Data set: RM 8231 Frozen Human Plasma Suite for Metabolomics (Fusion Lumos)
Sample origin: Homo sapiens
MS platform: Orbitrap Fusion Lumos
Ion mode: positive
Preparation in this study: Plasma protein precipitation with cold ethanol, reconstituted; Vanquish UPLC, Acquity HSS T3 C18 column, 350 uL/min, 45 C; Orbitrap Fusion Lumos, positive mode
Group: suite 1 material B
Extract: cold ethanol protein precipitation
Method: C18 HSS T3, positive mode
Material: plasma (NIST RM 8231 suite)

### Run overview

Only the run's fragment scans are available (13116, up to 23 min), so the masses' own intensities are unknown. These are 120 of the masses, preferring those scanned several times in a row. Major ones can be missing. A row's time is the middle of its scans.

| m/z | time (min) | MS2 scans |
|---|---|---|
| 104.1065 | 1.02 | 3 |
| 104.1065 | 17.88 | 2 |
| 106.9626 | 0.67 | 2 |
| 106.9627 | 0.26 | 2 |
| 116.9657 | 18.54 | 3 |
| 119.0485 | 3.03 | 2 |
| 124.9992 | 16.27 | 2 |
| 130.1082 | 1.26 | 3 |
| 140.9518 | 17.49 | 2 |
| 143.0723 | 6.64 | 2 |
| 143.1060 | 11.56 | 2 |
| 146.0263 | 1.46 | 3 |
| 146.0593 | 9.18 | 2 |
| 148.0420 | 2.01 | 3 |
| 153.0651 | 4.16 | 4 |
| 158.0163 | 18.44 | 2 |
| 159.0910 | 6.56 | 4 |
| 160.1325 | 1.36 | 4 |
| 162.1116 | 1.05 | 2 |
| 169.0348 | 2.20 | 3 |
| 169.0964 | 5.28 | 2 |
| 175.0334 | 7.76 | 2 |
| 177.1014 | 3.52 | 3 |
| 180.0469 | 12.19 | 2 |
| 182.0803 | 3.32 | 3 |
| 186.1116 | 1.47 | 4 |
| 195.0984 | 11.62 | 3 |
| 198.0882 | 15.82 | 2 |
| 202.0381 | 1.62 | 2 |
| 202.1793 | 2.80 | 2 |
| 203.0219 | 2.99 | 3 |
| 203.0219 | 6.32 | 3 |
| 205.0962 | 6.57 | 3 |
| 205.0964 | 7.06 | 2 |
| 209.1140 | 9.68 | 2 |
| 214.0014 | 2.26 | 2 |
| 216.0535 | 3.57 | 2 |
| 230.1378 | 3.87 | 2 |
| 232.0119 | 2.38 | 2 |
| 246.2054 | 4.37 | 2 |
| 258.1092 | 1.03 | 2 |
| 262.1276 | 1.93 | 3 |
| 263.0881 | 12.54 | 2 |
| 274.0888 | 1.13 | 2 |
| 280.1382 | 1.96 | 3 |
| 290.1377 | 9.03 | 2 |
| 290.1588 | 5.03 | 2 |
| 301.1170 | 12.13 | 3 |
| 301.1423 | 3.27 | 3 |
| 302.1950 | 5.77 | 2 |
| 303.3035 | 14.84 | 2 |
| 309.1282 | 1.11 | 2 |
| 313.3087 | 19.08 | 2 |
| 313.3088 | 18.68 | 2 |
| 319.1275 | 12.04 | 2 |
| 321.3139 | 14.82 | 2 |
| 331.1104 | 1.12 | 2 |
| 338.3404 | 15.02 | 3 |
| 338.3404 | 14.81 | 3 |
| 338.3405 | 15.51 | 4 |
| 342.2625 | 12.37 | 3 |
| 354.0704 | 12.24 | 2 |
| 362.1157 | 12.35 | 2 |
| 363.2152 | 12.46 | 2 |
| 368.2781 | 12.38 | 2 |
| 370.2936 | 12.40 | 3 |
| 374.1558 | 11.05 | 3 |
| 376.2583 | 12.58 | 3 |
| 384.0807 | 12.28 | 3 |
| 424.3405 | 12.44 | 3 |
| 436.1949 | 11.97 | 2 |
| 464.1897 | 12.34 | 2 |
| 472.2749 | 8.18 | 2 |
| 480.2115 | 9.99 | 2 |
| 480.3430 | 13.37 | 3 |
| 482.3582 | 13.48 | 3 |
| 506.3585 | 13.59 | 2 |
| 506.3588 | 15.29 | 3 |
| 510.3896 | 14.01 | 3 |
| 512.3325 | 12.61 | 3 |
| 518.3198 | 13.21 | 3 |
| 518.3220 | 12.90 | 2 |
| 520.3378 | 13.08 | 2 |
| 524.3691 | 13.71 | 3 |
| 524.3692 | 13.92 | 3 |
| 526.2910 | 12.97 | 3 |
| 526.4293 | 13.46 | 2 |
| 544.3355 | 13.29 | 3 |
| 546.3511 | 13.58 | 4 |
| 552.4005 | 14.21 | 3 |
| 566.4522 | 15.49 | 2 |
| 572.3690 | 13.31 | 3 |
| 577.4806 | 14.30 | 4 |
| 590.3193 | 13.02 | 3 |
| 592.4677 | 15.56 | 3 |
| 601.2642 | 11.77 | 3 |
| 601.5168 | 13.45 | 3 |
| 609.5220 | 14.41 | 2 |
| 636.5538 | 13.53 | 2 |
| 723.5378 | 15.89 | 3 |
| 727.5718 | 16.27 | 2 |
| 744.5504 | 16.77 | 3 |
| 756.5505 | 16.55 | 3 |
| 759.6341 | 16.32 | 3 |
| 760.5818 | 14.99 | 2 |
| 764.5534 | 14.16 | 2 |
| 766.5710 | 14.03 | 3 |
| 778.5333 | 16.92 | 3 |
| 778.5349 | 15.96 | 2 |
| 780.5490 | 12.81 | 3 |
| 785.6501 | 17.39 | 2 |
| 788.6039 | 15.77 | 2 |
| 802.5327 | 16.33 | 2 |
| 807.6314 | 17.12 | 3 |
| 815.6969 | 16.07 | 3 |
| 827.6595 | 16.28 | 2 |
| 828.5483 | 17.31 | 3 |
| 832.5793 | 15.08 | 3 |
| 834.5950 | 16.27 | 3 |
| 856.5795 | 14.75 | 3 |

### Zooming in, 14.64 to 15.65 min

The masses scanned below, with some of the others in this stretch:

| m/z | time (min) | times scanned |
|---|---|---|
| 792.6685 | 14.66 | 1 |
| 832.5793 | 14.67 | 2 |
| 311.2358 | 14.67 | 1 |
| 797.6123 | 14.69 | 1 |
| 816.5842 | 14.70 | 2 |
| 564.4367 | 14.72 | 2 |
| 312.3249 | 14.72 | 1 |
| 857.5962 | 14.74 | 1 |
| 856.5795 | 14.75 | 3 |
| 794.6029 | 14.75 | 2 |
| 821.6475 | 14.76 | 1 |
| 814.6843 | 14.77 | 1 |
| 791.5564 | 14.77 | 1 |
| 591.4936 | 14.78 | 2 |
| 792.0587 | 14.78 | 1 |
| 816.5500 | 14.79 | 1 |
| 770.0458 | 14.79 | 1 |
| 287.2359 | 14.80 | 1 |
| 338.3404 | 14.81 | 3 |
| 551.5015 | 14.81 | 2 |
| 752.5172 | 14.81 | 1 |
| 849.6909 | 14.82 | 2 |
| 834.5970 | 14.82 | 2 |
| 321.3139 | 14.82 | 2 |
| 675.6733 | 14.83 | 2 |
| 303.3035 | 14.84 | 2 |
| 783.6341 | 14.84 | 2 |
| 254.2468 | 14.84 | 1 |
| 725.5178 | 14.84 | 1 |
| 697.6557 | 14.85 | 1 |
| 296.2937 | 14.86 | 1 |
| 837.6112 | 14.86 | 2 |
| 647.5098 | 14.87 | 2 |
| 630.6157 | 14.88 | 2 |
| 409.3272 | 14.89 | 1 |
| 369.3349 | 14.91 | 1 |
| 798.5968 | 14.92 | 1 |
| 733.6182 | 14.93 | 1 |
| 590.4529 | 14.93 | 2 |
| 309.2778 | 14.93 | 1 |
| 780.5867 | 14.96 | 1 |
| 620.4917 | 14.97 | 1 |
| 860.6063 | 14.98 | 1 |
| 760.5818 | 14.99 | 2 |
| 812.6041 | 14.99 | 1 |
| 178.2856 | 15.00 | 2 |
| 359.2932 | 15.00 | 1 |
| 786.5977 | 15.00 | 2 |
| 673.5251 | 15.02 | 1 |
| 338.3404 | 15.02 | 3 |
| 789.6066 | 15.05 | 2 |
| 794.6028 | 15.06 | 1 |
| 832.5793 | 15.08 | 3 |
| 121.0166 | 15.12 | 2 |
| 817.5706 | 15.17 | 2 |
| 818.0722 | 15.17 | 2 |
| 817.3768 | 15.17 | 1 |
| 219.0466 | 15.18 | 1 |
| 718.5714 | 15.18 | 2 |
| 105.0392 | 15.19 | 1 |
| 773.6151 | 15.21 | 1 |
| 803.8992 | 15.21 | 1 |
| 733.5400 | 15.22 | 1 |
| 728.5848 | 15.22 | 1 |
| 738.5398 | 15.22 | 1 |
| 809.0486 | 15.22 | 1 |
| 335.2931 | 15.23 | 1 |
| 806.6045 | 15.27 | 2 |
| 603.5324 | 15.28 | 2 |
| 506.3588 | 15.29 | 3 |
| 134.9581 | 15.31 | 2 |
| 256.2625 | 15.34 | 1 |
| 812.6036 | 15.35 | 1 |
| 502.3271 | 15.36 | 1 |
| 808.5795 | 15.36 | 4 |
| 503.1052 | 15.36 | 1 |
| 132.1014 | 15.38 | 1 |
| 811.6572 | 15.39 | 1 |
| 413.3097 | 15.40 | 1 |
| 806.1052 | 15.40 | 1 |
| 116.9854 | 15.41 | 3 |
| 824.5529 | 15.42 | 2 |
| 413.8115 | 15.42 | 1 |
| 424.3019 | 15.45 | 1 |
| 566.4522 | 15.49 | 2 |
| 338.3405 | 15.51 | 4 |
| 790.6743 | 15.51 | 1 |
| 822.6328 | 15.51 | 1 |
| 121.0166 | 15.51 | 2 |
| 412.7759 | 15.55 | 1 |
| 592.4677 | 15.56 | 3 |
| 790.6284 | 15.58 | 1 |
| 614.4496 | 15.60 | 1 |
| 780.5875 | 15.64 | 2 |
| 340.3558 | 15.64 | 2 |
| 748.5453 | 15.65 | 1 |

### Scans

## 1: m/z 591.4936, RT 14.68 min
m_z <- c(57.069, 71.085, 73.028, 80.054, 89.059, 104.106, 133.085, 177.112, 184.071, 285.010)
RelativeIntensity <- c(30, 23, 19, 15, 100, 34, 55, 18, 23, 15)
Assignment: Likely formula C35H68O5 ([M+Na]+, ion C35H68NaO5+). Class: Glycerolipids. This scan alone may not settle the call.
Peaks: 57.069 C4H9+ | 71.085 C5H11+ | 73.028 C3H5O2+

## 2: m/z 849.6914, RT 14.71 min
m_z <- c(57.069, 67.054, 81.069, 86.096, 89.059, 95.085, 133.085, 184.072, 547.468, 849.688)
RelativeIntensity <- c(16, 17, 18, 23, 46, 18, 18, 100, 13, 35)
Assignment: Low-mass fragments fit 133.085 C6H13O3+, 95.085 C7H11+, 89.059 C4H9O2+, 86.096 C5H12N+, 81.069 C6H9+, 67.054 C5H7+, 57.069 C4H9+. Often a marker: 133.085 (polyethylene glycol unit), 89.059 (polyethylene glycol unit); isomers are possible.

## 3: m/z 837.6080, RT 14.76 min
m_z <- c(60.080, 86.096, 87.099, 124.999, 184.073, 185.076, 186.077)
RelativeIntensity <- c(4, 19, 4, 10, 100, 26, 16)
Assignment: Best ion formula, uncertain: C47H86N2O8P+.
Peaks: 60.080 C3H10N+ | 86.096 C5H12N+ | 124.999 C2H6O4P+ | 184.073 C5H15NO4P+

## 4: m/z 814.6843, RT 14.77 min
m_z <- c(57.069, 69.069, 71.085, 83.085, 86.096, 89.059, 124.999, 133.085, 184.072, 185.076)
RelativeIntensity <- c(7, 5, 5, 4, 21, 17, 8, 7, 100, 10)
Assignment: [M+H]+ of SM 42:2;O2, C47H93N2O6P. The selected precursor is its M+1 isotope peak.

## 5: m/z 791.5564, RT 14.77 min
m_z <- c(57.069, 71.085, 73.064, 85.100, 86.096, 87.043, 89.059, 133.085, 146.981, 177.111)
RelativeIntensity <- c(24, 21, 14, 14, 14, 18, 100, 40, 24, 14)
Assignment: Low-mass fragments fit 133.085 C6H13O3+, 89.059 C4H9O2+, 87.043 C4H7O2+, 86.096 C5H12N+, 85.100 C6H13+, 73.064 C4H9O+, 71.085 C5H11+, 57.069 C4H9+. Often a marker: 133.085 (polyethylene glycol unit), 89.059 (polyethylene glycol unit); isomers are possible.

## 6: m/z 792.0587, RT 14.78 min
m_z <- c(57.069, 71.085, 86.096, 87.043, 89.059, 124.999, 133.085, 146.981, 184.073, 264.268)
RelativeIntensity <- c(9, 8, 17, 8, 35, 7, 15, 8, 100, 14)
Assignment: Low-mass fragments fit 133.085 C6H13O3+, 89.059 C4H9O2+, 87.043 C4H7O2+, 86.096 C5H12N+, 71.085 C5H11+, 57.069 C4H9+. Often a marker: 89.059 (polyethylene glycol unit); isomers are possible.

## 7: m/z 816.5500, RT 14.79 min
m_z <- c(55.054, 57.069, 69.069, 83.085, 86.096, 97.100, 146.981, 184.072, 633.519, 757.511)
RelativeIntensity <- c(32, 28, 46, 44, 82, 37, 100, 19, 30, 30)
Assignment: Best ion formula, uncertain: C45H80NNaO8P+.
Peaks: 55.054 C4H7+ | 57.069 C4H9+ | 69.069 C5H9+ | 83.085 C6H11+ | 86.096 C5H12N+ | 97.100 C7H13+ | 146.981 C2H5NaO4P+

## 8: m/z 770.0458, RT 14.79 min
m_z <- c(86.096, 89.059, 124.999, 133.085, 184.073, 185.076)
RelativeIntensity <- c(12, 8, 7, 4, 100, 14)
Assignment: Low-mass fragments fit 89.059 C4H9O2+, 86.096 C5H12N+.

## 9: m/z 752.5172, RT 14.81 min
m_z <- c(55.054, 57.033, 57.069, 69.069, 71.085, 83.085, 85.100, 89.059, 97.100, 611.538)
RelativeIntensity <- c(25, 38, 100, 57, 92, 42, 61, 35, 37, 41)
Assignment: Best ion formula, uncertain: C40H76NNaO8P+. Another ion of the same compound would help confirm this.
Peaks: 55.054 C4H7+ | 57.033 C3H5O+ | 57.069 C4H9+ | 69.069 C5H9+ | 71.085 C5H11+ | 83.085 C6H11+ | 85.100 C6H13+ | 97.100 C7H13+

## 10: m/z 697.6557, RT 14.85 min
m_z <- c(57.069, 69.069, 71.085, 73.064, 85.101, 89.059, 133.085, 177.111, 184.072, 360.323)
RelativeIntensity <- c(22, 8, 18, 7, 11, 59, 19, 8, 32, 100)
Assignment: Low-mass fragments fit 133.085 C6H13O3+, 89.059 C4H9O2+, 85.101 C6H13+, 73.064 C4H9O+, 71.085 C5H11+, 69.069 C5H9+, 57.069 C4H9+. Often a marker: 133.085 (polyethylene glycol unit), 89.059 (polyethylene glycol unit); isomers are possible.

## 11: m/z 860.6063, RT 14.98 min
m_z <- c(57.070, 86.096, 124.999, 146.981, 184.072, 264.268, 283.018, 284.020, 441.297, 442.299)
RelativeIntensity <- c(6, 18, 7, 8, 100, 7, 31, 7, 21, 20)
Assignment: Low-mass fragments fit 86.096 C5H12N+, 57.070 C4H9+.

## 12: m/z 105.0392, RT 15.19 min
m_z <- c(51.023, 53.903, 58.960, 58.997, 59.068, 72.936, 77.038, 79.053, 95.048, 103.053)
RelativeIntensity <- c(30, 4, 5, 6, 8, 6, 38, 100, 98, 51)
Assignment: Unknown.

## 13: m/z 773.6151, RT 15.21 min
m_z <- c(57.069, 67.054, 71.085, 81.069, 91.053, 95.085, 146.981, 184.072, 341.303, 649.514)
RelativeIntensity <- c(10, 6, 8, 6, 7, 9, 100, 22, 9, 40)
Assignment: Best ion formula, uncertain: C43H86N2O7P+. Another ion of the same compound would help confirm this.

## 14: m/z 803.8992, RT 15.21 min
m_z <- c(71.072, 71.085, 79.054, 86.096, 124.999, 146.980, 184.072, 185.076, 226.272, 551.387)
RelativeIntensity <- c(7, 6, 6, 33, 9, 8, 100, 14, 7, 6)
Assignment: Low-mass fragments fit 86.096 C5H12N+, 79.054 C6H7+, 71.085 C5H11+.

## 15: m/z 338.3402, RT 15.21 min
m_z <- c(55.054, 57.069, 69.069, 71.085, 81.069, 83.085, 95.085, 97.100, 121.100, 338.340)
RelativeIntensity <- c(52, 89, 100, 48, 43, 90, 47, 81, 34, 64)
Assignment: Likely formula C22H43NO ([M+H]+, ion C22H44NO+). Class: Fatty Acyls.
Peaks: 55.054 C4H7+ | 57.069 C4H9+ | 69.069 C5H9+ | 71.085 C5H11+ | 81.069 C6H9+ | 83.085 C6H11+ | 95.085 C7H11+ | 97.100 C7H13+ | 121.100 C9H13+ | 338.340 C22H44NO+ (precursor)

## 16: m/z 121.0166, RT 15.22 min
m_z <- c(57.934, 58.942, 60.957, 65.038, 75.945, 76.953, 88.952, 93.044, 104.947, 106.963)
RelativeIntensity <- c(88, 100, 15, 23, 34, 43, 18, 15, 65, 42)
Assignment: Likely inorganic or metal-containing ion.

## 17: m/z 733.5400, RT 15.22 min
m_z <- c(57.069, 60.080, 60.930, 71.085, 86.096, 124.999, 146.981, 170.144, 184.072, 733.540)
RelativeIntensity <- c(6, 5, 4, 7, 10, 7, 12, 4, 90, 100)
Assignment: Low-mass fragments fit 86.096 C5H12N+, 71.085 C5H11+, 60.080 C3H10N+, 57.069 C4H9+.

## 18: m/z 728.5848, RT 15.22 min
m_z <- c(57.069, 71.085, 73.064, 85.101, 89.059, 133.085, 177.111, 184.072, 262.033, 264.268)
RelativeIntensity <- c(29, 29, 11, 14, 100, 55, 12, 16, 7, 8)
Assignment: Tentatively CCCCCCCCCCCCCCCCCCOCCOCCOCCOCCOCCOCCOCCOCCOCCOCCO or a related isomer (C38H78O11, [M+NH4]+). Class: Organooxygen compounds.
Peaks: 57.069 C4H9+ | 71.085 C5H11+ | 73.064 C4H9O+ | 85.101 C6H13+

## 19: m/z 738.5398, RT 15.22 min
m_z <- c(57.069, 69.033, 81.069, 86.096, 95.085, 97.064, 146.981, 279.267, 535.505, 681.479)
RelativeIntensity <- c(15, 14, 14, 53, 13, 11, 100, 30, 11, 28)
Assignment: Best ion formula, uncertain: C40H78NNaO7P+.
Peaks: 57.069 C4H9+ | 69.033 C4H5O+ | 81.069 C6H9+ | 86.096 C5H12N+ | 95.085 C7H11+ | 97.064 C6H9O+ | 146.981 C2H5NaO4P+ | 279.267 C19H35O+ | 535.505 C35H67O3+ | 681.479 C37H71NaO7P+ loss of C3H7N

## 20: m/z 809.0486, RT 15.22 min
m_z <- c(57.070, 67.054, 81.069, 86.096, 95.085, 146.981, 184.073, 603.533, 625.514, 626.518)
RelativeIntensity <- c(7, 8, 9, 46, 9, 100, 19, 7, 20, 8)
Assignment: Low-mass fragments fit 95.085 C7H11+, 86.096 C5H12N+, 81.069 C6H9+, 67.054 C5H7+, 57.070 C4H9+.

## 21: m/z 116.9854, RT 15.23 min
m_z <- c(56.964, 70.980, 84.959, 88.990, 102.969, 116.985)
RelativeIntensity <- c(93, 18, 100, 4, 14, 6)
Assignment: Likely inorganic or metal-containing ion.

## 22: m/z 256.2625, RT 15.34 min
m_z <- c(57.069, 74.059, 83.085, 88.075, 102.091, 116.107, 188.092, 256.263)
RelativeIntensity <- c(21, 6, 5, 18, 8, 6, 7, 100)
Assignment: Likely Palmitamide, CCCCCCCCCCCCCCCC(N)=O or a close isomer (C16H33NO, [M+H]+).
Peaks: 57.069 C4H9+ | 74.059 C3H8NO+ | 83.085 C6H11+ | 88.075 C4H10NO+ | 102.091 C5H12NO+ | 116.107 C6H14NO+ | 256.263 C16H34NO+ (precursor)

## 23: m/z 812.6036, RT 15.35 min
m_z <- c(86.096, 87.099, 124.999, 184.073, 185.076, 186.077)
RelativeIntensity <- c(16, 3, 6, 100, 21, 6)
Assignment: Likely the lipid PC 38:4 (C46H84NO8P, [M+H]+). The selected precursor is its M+2 isotope peak.

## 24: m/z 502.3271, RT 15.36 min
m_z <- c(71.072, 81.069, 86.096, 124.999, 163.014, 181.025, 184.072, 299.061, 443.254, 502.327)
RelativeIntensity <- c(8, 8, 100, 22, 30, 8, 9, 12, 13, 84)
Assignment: Likely formula C26H48NO6P ([M+H]+, ion C26H49NO6P+).
Peaks: 81.069 C6H9+ | 86.096 C5H12N+ | 124.999 C2H6O4P+ | 163.014 C5H8O4P+ | 181.025 C5H10O5P+ | 184.072 C5H15NO4P+ | 443.254 C23H40O6P+ loss of C3H9N | 502.327 C26H49NO6P+ (precursor)

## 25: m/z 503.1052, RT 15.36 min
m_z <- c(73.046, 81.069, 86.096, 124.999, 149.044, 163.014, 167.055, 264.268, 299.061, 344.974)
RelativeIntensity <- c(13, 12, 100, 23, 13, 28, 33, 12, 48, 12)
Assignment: Likely metal adduct ion.

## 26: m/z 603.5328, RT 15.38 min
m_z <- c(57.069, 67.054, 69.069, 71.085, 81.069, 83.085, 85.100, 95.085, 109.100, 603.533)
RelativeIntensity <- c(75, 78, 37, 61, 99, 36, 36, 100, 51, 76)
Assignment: Likely formula C39H72O5 ([M+H-H2O]+, ion C39H71O4+).
Peaks: 57.069 C4H9+ | 67.054 C5H7+ | 69.069 C5H9+ | 71.085 C5H11+ | 81.069 C6H9+ | 83.085 C6H11+ | 85.100 C6H13+ | 95.085 C7H11+ | 109.100 C8H13+ | 603.533 C39H71O4+ (precursor)

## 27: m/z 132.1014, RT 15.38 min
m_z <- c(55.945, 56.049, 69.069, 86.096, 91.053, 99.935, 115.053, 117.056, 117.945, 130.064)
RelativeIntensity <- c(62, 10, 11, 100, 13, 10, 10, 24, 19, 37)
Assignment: Likely formula C6H13NO2 ([M+H]+, ion C6H14NO2+).

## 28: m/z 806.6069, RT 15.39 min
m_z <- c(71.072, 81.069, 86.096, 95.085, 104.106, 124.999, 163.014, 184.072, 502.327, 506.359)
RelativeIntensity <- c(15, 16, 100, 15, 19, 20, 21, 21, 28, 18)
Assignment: Low-mass fragments fit 104.106 C5H14NO+, 95.085 C7H11+, 86.096 C5H12N+, 81.069 C6H9+. Often a marker: 104.106 (choline); isomers are possible.

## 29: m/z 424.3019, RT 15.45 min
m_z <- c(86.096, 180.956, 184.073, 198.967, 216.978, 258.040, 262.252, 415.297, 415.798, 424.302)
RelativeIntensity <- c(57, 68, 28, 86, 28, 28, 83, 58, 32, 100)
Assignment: Low-mass fragments fit 86.096 C5H12N+.

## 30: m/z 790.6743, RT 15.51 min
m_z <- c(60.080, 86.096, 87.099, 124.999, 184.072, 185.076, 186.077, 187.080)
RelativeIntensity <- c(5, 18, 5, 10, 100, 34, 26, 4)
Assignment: Low-mass fragments fit 86.096 C5H12N+, 60.080 C3H10N+.

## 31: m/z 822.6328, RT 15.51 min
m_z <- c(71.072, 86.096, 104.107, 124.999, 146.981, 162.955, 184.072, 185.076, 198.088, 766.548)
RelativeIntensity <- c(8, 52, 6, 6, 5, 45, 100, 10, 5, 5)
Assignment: Likely the lipid PC O-40:5 (C48H88NO7P, [M+H]+).
Peaks: 86.096 C5H12N+ | 104.107 C5H14NO+ | 124.999 C2H6O4P+ | 184.072 C5H15NO4P+ | 198.088 C6H17NO4P+

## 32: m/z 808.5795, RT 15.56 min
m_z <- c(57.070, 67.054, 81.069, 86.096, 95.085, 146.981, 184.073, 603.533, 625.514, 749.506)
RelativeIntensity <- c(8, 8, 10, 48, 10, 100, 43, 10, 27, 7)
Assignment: Likely formula C44H84NO8P ([M+Na]+, ion C44H84NNaO8P+). Class: Glycerophospholipids.
Peaks: 57.070 C4H9+ | 67.054 C5H7+ | 81.069 C6H9+ | 86.096 C5H12N+ | 95.085 C7H11+ | 146.981 C2H5NaO4P+ | 625.514 C41H69O4+

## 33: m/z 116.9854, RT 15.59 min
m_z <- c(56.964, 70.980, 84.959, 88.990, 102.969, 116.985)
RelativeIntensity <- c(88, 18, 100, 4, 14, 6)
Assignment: Likely inorganic or metal-containing ion.

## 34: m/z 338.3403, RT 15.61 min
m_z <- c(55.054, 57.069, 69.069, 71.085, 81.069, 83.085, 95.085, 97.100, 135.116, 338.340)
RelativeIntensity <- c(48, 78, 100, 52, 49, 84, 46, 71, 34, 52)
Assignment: Likely formula C22H43NO ([M+H]+, ion C22H44NO+). Class: Fatty Acyls.
Peaks: 55.054 C4H7+ | 57.069 C4H9+ | 69.069 C5H9+ | 71.085 C5H11+ | 81.069 C6H9+ | 83.085 C6H11+ | 95.085 C7H11+ | 97.100 C7H13+ | 135.116 C10H15+ | 338.340 C22H44NO+ (precursor)

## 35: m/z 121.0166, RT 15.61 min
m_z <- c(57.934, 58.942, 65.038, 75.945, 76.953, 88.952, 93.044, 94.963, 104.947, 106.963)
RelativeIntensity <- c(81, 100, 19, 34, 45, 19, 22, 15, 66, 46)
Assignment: Likely inorganic or metal-containing ion.

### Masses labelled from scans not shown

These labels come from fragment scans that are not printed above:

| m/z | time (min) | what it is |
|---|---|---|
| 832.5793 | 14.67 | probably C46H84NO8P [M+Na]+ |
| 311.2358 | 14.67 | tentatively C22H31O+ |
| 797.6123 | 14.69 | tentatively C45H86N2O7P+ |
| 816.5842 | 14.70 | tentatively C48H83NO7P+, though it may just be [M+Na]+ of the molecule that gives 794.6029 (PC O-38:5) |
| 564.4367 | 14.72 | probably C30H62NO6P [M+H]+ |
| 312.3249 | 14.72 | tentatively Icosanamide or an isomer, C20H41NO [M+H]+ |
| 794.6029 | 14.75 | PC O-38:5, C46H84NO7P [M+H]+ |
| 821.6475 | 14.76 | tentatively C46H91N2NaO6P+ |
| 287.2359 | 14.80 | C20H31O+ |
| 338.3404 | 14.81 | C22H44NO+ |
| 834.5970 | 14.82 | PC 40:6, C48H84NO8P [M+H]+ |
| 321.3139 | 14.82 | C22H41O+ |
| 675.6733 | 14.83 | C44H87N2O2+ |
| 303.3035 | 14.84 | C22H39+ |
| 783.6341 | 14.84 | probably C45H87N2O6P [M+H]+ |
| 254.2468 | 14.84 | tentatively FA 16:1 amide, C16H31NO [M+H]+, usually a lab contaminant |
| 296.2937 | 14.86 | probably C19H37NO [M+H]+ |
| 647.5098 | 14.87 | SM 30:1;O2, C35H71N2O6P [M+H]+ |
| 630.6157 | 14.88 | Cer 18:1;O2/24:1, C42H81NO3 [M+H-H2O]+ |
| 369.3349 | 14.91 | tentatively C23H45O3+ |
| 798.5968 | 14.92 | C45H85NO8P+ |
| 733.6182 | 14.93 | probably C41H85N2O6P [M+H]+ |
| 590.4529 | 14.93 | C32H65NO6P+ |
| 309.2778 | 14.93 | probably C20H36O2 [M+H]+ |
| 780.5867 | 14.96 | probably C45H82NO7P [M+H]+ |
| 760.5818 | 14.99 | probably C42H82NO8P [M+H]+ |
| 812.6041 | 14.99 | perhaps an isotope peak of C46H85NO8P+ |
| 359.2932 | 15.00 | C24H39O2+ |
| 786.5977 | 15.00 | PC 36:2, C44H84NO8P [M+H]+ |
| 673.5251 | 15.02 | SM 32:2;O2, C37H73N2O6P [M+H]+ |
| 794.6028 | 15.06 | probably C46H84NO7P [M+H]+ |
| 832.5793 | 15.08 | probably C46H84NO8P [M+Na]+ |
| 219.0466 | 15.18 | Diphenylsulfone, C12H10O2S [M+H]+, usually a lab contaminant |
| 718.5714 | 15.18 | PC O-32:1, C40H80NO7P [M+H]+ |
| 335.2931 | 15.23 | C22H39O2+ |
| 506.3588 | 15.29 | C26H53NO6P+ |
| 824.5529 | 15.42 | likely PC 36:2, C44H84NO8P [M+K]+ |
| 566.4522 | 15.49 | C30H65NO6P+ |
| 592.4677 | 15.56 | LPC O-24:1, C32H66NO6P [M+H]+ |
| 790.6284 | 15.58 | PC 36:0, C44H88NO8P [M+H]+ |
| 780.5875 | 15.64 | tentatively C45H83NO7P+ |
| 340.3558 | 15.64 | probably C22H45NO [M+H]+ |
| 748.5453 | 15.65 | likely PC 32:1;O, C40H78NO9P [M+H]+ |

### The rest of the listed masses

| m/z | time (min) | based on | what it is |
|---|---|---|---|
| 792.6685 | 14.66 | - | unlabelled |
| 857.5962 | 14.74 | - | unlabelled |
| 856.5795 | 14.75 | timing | probably [M+Na]+ of the molecule that gives 834.5970 (PC 40:6) |
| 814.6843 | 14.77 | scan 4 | perhaps an isotope peak of C47H94N2O6P+ |
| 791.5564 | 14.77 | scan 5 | unlabelled |
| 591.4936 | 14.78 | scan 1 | probably C35H68O5 [M+Na]+ |
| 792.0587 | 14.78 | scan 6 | unlabelled |
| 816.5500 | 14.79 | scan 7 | tentatively C45H80NNaO8P+ |
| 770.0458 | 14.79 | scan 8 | unlabelled |
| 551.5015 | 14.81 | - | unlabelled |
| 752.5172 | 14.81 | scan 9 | tentatively C40H76NNaO8P+ |
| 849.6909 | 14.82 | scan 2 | unlabelled |
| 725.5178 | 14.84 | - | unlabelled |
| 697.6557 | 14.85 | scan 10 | unlabelled |
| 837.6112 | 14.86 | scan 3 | tentatively C47H86N2O8P+ |
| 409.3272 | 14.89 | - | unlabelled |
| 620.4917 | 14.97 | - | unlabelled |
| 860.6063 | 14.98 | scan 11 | unlabelled |
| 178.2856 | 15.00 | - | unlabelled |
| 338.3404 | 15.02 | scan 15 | probably C22H43NO [M+H]+ |
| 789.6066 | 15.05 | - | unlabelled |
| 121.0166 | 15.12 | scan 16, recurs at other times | probably an inorganic or metal-containing ion (perhaps background, or a peak's tail) |
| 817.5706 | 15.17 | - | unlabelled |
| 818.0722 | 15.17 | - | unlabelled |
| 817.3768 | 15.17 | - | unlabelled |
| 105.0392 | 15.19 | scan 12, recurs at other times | unlabelled (perhaps background, or a peak's tail) |
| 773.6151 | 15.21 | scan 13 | tentatively C43H86N2O7P+ |
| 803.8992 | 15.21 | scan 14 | unlabelled |
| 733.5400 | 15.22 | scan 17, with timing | probably [M+Na]+ of the molecule that gives 728.5848 (C38H78O11), usually a lab contaminant |
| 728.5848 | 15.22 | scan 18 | tentatively CCCCCCCCCCCCCCCCCCOCCOCCOCCOCCOCCOCCOCCOCCOCCOCCO or an isomer, C38H78O11 [M+NH4]+, usually a lab contaminant |
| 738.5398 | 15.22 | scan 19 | tentatively C40H78NNaO7P+ |
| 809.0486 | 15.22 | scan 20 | unlabelled |
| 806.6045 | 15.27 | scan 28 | unlabelled |
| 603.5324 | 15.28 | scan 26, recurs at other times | probably C39H72O5 [M+H-H2O]+ (perhaps background, or a peak's tail) |
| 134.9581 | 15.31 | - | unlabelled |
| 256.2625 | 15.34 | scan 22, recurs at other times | likely Palmitamide or an isomer, C16H33NO [M+H]+, usually a lab contaminant (perhaps background, or a peak's tail) |
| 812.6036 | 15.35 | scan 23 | perhaps an isotope peak of C46H85NO8P+ |
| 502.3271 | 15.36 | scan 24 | probably C26H48NO6P [M+H]+ |
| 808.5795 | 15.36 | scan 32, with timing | probably [M+Na]+ of the molecule that gives 824.5529 (likely PC 36:2) |
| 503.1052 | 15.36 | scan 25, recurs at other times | probably a metal adduct ion (perhaps background, or a peak's tail) |
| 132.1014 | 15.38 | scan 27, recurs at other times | probably C6H13NO2 [M+H]+ (perhaps background, or a peak's tail) |
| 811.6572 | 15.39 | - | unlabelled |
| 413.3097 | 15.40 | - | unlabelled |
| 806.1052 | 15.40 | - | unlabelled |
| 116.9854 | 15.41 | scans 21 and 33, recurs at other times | probably an inorganic or metal-containing ion (perhaps background, or a peak's tail) |
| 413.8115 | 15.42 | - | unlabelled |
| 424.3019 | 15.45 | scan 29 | unlabelled |
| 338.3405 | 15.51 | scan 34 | probably C22H43NO [M+H]+ |
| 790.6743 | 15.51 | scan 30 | unlabelled |
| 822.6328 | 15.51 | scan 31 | likely PC O-40:5, C48H88NO7P [M+H]+ |
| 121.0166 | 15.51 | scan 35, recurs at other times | probably an inorganic or metal-containing ion (perhaps background, or a peak's tail) |
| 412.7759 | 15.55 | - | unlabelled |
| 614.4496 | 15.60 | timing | probably [M+Na]+ of the molecule that gives 592.4677 (LPC O-24:1) |

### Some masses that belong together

- At 14.82 min, 2 masses probably come from one molecule, PC 40:6 (C48H84NO8P): 834.5970 [M+H]+ and 856.5795 [M+Na]+.
- At 15.22 min, 2 masses probably come from one molecule, tentatively CCCCCCCCCCCCCCCCCCOCCOCCOCCOCCOCCOCCOCCOCCOCCOCCO or an isomer (C38H78O11), usually a lab contaminant: 728.5848 [M+NH4]+ and 733.5400 [M+Na]+.
- At 15.42 min, 2 masses probably come from one molecule, likely PC 36:2 (C44H84NO8P): 824.5529 [M+K]+ and 808.5795 [M+Na]+.
- At 15.56 min, 2 masses probably come from one molecule, LPC O-24:1 (C32H66NO6P): 592.4677 [M+H]+ and 614.4496 [M+Na]+.